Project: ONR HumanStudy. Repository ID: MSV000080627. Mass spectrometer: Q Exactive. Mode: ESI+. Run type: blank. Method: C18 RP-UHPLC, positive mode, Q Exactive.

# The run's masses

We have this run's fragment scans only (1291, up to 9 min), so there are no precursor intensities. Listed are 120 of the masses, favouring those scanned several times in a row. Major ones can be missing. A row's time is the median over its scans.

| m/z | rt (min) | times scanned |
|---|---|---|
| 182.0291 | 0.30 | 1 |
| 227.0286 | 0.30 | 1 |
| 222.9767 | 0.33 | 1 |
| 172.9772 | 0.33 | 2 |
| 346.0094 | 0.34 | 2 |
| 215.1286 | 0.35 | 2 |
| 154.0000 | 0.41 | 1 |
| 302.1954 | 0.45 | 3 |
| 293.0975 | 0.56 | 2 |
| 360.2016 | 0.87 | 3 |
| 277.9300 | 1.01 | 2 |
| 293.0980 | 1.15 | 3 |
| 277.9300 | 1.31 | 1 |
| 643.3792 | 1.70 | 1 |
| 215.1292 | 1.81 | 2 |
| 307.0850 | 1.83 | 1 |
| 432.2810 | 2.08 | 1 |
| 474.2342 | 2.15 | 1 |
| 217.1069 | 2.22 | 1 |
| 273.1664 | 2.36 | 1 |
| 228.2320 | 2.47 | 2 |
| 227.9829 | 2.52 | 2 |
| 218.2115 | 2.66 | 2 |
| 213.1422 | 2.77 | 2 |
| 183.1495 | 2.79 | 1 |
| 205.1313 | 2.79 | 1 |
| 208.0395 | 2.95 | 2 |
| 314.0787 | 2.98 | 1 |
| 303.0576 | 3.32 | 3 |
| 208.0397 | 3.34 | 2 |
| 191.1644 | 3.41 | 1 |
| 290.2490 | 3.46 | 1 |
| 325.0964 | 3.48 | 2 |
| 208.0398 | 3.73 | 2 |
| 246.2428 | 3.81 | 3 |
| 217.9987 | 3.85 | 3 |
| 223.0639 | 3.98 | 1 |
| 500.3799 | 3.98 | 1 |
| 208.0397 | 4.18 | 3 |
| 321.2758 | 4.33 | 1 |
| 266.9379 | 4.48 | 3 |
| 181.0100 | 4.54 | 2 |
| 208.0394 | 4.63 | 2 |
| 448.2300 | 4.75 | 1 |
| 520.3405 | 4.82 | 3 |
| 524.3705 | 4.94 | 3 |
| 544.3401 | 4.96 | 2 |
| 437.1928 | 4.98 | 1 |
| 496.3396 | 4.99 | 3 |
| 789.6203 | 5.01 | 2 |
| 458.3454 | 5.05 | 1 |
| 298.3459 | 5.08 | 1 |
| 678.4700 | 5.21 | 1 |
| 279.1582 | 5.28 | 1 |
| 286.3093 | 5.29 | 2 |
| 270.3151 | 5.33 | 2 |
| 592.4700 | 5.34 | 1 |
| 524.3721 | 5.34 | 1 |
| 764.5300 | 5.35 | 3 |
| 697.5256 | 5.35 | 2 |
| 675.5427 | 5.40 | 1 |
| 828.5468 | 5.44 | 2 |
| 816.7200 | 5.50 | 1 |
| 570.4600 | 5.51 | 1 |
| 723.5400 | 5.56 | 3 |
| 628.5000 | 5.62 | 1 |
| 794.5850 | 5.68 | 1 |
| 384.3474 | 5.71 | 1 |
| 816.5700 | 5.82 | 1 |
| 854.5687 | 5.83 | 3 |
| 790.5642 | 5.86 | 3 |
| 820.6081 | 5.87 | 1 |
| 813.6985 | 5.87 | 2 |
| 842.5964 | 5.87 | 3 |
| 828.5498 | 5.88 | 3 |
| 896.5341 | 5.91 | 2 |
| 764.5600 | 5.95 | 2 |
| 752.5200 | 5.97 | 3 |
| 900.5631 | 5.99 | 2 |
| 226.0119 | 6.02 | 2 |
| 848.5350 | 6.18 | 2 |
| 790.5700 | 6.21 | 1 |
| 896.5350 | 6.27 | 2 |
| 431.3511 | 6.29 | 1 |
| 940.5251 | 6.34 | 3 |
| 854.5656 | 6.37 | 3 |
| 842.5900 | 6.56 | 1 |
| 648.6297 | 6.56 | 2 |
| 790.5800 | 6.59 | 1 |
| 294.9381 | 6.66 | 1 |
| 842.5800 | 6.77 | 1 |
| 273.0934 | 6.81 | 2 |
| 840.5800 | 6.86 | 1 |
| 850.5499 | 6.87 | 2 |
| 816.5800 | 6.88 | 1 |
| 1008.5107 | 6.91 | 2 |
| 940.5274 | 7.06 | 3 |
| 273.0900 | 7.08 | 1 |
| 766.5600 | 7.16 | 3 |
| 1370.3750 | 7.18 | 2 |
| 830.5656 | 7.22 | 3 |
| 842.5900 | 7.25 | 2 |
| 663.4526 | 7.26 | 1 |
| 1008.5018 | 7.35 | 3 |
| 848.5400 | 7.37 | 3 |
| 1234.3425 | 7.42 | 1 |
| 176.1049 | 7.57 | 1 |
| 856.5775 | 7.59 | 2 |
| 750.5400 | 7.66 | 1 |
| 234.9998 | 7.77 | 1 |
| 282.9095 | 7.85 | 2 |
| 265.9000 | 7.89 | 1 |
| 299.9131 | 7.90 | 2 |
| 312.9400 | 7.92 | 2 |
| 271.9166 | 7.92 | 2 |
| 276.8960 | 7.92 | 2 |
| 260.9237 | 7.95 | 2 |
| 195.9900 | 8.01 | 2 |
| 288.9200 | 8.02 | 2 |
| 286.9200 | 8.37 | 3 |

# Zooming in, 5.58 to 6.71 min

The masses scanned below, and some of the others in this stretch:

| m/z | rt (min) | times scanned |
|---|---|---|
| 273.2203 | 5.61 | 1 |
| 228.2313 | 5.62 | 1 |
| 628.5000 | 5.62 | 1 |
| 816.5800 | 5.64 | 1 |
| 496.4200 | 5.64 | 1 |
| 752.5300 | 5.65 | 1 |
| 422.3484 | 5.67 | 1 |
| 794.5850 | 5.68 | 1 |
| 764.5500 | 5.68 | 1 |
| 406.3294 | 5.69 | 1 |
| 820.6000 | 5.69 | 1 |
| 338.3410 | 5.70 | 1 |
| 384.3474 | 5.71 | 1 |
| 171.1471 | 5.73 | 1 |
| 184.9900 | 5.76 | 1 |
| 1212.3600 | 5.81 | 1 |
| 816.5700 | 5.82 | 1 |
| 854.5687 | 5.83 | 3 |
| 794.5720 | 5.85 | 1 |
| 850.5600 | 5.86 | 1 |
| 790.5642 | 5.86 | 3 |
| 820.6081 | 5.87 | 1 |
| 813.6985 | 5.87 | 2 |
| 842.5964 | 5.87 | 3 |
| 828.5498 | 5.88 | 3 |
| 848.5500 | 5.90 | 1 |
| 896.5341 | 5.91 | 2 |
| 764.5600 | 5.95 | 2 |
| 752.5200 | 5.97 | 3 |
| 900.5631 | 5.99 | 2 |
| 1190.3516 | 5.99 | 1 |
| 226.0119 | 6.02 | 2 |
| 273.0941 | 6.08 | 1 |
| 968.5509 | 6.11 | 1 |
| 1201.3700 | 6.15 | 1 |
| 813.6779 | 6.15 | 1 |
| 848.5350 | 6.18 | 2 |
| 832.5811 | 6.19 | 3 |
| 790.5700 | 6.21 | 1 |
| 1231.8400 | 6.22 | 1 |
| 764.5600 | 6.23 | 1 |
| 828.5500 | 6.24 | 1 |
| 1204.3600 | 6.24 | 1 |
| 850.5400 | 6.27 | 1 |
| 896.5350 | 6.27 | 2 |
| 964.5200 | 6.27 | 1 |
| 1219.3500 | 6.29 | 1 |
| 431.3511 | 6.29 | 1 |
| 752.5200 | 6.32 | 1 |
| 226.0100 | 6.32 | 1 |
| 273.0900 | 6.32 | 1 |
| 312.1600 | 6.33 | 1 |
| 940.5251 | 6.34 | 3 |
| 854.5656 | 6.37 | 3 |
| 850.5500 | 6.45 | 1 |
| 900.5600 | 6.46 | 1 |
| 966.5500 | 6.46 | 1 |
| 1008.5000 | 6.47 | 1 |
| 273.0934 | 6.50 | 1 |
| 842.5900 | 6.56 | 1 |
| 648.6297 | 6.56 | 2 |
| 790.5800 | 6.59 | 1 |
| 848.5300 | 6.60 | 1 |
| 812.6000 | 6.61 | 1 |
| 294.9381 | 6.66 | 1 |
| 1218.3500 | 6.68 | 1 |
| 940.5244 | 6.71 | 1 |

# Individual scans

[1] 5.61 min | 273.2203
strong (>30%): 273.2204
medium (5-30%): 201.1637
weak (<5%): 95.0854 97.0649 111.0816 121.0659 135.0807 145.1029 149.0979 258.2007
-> Likely formula C19H28O ([M+H]+, ion C19H29O+).
Peak formulas, by exact mass:
- m/z 95.0854 C7H11+ (C12H18O lost)
- m/z 97.0649 C6H9O+ (C13H20 lost)
- m/z 111.0816 C7H11O+ (C12H18 lost)
- m/z 121.0659 C8H9O+ (C11H20 lost)
- m/z 135.0807 C9H11O+ (C10H18 lost)
- m/z 145.1029 C11H13+ (C8H16O lost)
- m/z 149.0979 C10H13O+ (C9H16 lost)
- m/z 201.1637 C15H21+ (C4H8O lost)
- m/z 273.2204 C19H29O+ (precursor)

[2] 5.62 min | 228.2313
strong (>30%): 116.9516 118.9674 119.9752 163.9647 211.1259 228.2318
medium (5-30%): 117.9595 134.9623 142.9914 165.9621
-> Composition C14H30NO+; not identified further. This scan alone may not settle the call. Much of the strong signal is not assigned to this ion.

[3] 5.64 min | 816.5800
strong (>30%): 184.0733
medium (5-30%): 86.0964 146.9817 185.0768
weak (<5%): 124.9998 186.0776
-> Probably PC 36:3;O2, C44H82NO10P, as [M+H]+.
Peak formulas, by exact mass:
- m/z 86.0964 C5H12N+
- m/z 124.9998 C2H6O4P+
- m/z 184.0733 C5H15NO4P+

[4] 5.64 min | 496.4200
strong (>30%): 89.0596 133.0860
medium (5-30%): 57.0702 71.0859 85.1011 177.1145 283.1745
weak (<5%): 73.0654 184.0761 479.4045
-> [M+NH4]+ of C26H54O7; a weak lead is 3,6,9,12,15,18-Hexaoxadotriacontan-1-ol, CCCCCCCCCCCCCCOCCOCCOCCOCCOCCOCCO or something close to it. Class: Organooxygen compounds.
Peak formulas, by exact mass:
- m/z 57.0702 C4H9+
- m/z 71.0859 C5H11+
- m/z 73.0654 C4H9O+
- m/z 85.1011 C6H13+
- m/z 283.1745 C12H27O7+

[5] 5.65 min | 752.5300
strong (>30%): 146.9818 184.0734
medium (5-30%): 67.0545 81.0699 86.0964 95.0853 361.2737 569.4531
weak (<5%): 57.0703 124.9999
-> Probably PC 34:5, C42H74NO8P, as [M+H]+. This scan alone may not settle the call.
Peak formulas, by exact mass:
- m/z 57.0703 C4H9+
- m/z 67.0545 C5H7+
- m/z 81.0699 C6H9+
- m/z 86.0964 C5H12N+
- m/z 95.0853 C7H11+
- m/z 124.9999 C2H6O4P+
- m/z 184.0734 C5H15NO4P+
- m/z 361.2737 C23H37O3+

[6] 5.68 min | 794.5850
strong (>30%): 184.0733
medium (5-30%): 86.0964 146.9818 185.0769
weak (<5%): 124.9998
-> Tentatively the lipid PC O-34:1;O3 (C42H84NO10P, [M+H]+).
Peak formulas, by exact mass:
- m/z 86.0964 C5H12N+
- m/z 124.9998 C2H6O4P+
- m/z 184.0733 C5H15NO4P+

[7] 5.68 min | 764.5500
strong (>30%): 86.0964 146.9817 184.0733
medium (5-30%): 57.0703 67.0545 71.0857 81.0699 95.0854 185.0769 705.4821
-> Tentatively the lipid PC O-34:3 (C42H80NO7P, [M+Na]+).
Peak formulas, by exact mass:
- m/z 57.0703 C4H9+
- m/z 67.0545 C5H7+
- m/z 71.0857 C5H11+
- m/z 81.0699 C6H9+
- m/z 86.0964 C5H12N+
- m/z 95.0854 C7H11+
- m/z 146.9817 C2H5NaO4P+
- m/z 705.4821 C39H71NaO7P+ (C3H9N lost)

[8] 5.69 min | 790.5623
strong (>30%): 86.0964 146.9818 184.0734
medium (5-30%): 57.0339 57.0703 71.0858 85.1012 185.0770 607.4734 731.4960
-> Best ion formula, uncertain: C44H82NNaO7P+. This ion alone may not settle the call.
Peak formulas, by exact mass:
- m/z 57.0339 C3H5O+
- m/z 57.0703 C4H9+
- m/z 71.0858 C5H11+
- m/z 85.1012 C6H13+
- m/z 86.0964 C5H12N+
- m/z 146.9818 C2H5NaO4P+
- m/z 731.4960 C41H73NaO7P+ (C3H9N lost)

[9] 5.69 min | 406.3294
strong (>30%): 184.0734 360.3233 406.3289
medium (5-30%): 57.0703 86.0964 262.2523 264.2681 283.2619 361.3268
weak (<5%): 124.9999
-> Mass differences fit CH2O2 to 360.3233. No formula scored well. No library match.

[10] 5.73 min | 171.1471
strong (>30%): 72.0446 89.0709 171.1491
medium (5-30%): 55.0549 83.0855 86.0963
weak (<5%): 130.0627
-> Tentatively 3-Cyclohexyl-1,1-dimethylurea, CN(C)C(=O)NC1CCCCC1 (C9H18N2O, [M+H]+).
Peak formulas, by exact mass:
- m/z 55.0549 C4H7+ (C5H12N2O lost)
- m/z 72.0446 C3H6NO+ (C6H13N lost)
- m/z 83.0855 C6H11+ (C3H8N2O lost)
- m/z 86.0963 C5H12N+ (C4H7NO lost)
- m/z 89.0709 C3H9N2O+ (C6H10 lost)
- m/z 171.1491 C9H19N2O+ (precursor)
Chance of each structure for C9H18N2O [M+H]+:
- 3-Cyclohexyl-1,1-dimethylurea, CN(C)C(=O)NC1CCCCC1 (0.66)
- none of these (0.34)

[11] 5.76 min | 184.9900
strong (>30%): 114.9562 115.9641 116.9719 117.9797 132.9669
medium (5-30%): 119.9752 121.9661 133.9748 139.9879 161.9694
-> Reads as inorganic or metal-containing ion.

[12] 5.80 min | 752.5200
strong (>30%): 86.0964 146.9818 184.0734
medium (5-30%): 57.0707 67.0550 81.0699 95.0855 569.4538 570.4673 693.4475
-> Tentatively the lipid PC 32:2 (C40H76NO8P, [M+Na]+).
Peak formulas, by exact mass:
- m/z 57.0707 C4H9+
- m/z 67.0550 C5H7+
- m/z 81.0699 C6H9+
- m/z 86.0964 C5H12N+
- m/z 95.0855 C7H11+
- m/z 146.9818 C2H5NaO4P+
- m/z 693.4475 C37H67NaO8P+ (C3H9N lost)

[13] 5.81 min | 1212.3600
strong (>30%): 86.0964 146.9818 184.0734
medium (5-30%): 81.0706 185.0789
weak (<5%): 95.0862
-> No formula scored well. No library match.

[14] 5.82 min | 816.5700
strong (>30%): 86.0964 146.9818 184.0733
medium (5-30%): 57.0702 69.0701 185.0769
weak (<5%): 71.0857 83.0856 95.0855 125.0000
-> Probably PC 36:3;O2, C44H82NO10P, as [M+H]+.
Peak formulas, by exact mass:
- m/z 57.0702 C4H9+
- m/z 69.0701 C5H9+
- m/z 83.0856 C6H11+
- m/z 86.0964 C5H12N+
- m/z 184.0733 C5H15NO4P+

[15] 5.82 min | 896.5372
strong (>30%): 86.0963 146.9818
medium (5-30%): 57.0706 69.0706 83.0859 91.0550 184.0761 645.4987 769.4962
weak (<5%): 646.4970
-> No formula scored well. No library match.

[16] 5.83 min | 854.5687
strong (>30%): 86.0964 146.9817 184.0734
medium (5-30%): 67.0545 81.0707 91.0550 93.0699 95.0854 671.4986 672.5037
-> Likely formula C48H82NO8P ([M+Na]+, ion C48H82NNaO8P+). Class: Glycerophospholipids. This scan alone may not settle the call.
Peak formulas, by exact mass:
- m/z 67.0545 C5H7+
- m/z 81.0707 C6H9+
- m/z 86.0964 C5H12N+
- m/z 91.0550 C7H7+
- m/z 93.0699 C7H9+
- m/z 95.0854 C7H11+
- m/z 146.9817 C2H5NaO4P+

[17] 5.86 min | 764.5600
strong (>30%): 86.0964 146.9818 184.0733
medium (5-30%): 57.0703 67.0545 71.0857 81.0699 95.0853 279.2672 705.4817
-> Tentatively the lipid PC O-34:3 (C42H80NO7P, [M+Na]+).
Peak formulas, by exact mass:
- m/z 57.0703 C4H9+
- m/z 67.0545 C5H7+
- m/z 71.0857 C5H11+
- m/z 81.0699 C6H9+
- m/z 86.0964 C5H12N+
- m/z 95.0853 C7H11+
- m/z 146.9818 C2H5NaO4P+
- m/z 705.4817 C39H71NaO7P+ (C3H9N lost)

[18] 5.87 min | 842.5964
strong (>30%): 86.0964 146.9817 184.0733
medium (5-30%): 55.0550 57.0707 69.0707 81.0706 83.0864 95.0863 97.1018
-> Tentatively the lipid PC 38:4;O2 (C46H84NO10P, [M+H]+).
Peak formulas, by exact mass:
- m/z 55.0550 C4H7+
- m/z 57.0707 C4H9+
- m/z 69.0707 C5H9+
- m/z 81.0706 C6H9+
- m/z 83.0864 C6H11+
- m/z 86.0964 C5H12N+
- m/z 95.0863 C7H11+
- m/z 97.1018 C7H13+
- m/z 184.0733 C5H15NO4P+

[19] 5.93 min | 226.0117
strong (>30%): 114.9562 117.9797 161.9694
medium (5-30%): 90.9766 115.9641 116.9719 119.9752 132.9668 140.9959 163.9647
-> Reads as inorganic or metal-containing ion.

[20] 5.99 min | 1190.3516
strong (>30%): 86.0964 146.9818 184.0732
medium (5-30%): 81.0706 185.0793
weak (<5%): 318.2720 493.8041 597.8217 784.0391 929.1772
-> No formula scored well. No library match.

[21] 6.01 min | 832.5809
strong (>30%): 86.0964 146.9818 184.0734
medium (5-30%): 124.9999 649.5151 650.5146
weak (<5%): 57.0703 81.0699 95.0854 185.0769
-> Best ion formula, uncertain: C46H84NNaO8P+. Class: Glycerophospholipids.
Peak formulas, by exact mass:
- m/z 86.0964 C5H12N+
- m/z 95.0854 C7H11+
- m/z 146.9818 C2H5NaO4P+

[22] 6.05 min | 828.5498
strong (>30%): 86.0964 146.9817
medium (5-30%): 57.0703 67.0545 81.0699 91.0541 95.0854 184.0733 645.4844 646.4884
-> Likely formula C46H80NO8P ([M+Na]+, ion C46H80NNaO8P+). Class: Glycerophospholipids.
Peak formulas, by exact mass:
- m/z 57.0703 C4H9+
- m/z 67.0545 C5H7+
- m/z 81.0699 C6H9+
- m/z 86.0964 C5H12N+
- m/z 91.0541 C7H7+
- m/z 95.0854 C7H11+
- m/z 146.9817 C2H5NaO4P+

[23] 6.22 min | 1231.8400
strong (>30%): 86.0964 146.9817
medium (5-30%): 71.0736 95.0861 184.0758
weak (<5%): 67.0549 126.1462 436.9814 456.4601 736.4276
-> No formula scored well. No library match.

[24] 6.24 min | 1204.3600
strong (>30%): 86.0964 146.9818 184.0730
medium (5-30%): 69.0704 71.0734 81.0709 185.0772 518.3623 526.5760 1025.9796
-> No formula scored well. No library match.

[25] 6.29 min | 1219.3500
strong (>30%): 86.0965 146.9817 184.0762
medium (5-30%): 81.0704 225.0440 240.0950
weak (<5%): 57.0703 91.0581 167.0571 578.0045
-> No formula scored well. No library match.

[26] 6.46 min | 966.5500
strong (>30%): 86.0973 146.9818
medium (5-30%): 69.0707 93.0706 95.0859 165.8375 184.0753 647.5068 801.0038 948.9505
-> No formula scored well. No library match.

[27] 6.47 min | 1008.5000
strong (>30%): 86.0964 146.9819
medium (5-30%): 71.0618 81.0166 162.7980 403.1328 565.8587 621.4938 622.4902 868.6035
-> No formula scored well. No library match.

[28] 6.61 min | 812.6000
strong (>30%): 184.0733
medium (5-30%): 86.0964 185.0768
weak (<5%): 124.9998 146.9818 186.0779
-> Tentatively the lipid PC 38:4 (C46H84NO8P, [M+H]+). What was isolated is the M+2 isotope of that ion.

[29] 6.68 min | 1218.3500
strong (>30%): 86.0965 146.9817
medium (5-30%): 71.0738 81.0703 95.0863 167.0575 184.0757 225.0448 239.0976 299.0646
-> No formula scored well. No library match.

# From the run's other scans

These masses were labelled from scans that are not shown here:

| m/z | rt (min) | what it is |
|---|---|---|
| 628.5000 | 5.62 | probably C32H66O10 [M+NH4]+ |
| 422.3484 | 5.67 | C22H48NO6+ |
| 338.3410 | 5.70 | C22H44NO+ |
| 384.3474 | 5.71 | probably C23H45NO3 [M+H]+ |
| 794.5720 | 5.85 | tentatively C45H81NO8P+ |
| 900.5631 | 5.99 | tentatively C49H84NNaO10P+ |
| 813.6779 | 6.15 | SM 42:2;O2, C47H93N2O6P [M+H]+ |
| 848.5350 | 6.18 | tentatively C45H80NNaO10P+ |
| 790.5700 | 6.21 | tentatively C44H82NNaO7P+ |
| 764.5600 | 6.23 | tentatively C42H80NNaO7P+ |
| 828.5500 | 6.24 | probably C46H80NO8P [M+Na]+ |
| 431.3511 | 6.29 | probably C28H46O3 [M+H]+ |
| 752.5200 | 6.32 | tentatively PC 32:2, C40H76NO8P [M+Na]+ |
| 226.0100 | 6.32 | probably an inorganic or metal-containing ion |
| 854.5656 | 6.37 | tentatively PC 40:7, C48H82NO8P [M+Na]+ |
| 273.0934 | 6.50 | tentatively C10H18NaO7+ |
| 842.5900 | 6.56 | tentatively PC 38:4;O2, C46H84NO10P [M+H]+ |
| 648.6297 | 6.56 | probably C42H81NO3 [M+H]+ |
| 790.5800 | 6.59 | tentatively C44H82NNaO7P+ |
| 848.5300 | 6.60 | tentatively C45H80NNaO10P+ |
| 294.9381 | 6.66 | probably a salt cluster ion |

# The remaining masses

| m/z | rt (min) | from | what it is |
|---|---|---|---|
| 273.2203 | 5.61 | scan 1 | probably C19H28O [M+H]+ |
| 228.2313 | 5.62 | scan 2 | probably C14H30NO+ (the spectrum may be mixed) |
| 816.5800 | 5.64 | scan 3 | likely PC 36:3;O2, C44H82NO10P [M+H]+ |
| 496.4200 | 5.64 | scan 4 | tentatively 3,6,9,12,15,18-Hexaoxadotriacontan-1-ol or an isomer, C26H54O7 [M+NH4]+, usually a lab contaminant |
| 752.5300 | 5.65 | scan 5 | likely PC 34:5, C42H74NO8P [M+H]+ |
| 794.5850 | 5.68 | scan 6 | tentatively PC O-34:1;O3, C42H84NO10P [M+H]+ |
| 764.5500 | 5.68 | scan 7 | tentatively PC O-34:3, C42H80NO7P [M+Na]+ |
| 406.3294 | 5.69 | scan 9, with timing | probably [M+Na]+ of the molecule that gives 384.3474 (C23H45NO3) |
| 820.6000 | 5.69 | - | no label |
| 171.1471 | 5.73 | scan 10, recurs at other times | tentatively 3-Cyclohexyl-1,1-dimethylurea, C9H18N2O [M+H]+ (perhaps background, or a peak's tail) |
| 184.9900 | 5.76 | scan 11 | probably an inorganic or metal-containing ion |
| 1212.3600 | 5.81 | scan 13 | no label |
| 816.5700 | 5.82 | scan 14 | likely PC 36:3;O2, C44H82NO10P [M+H]+ |
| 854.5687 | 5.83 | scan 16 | probably C48H82NO8P [M+Na]+ |
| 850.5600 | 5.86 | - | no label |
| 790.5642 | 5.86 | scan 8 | tentatively C44H82NNaO7P+ |
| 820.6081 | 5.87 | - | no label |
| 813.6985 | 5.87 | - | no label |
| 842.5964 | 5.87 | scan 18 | tentatively PC 38:4;O2, C46H84NO10P [M+H]+ |
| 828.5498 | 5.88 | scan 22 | probably C46H80NO8P [M+Na]+ |
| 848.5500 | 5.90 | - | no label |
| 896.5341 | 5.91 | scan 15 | no label |
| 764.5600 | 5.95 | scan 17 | tentatively PC O-34:3, C42H80NO7P [M+Na]+ |
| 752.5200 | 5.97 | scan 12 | tentatively PC 32:2, C40H76NO8P [M+Na]+ |
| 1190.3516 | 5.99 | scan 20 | no label |
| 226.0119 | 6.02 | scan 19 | probably an inorganic or metal-containing ion |
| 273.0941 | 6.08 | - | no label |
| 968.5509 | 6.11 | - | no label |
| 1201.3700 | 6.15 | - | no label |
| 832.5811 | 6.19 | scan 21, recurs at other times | tentatively C46H84NNaO8P+ (perhaps background, or a peak's tail) |
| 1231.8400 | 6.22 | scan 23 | no label |
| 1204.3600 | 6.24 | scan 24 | no label |
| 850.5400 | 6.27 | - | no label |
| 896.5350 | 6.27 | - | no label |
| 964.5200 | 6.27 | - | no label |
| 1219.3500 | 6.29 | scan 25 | no label |
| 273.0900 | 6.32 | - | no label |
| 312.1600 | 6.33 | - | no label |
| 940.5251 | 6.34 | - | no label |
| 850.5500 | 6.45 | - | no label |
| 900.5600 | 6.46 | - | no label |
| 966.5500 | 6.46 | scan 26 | no label |
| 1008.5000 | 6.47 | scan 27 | no label |
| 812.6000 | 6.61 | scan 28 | perhaps an isotope peak of C46H85NO8P+ |
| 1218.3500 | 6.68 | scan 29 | no label |
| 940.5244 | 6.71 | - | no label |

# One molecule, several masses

- At 5.71 min, 2 masses probably come from one molecule, C23H45NO3: 384.3474 [M+H]+ and 406.3294 [M+Na]+.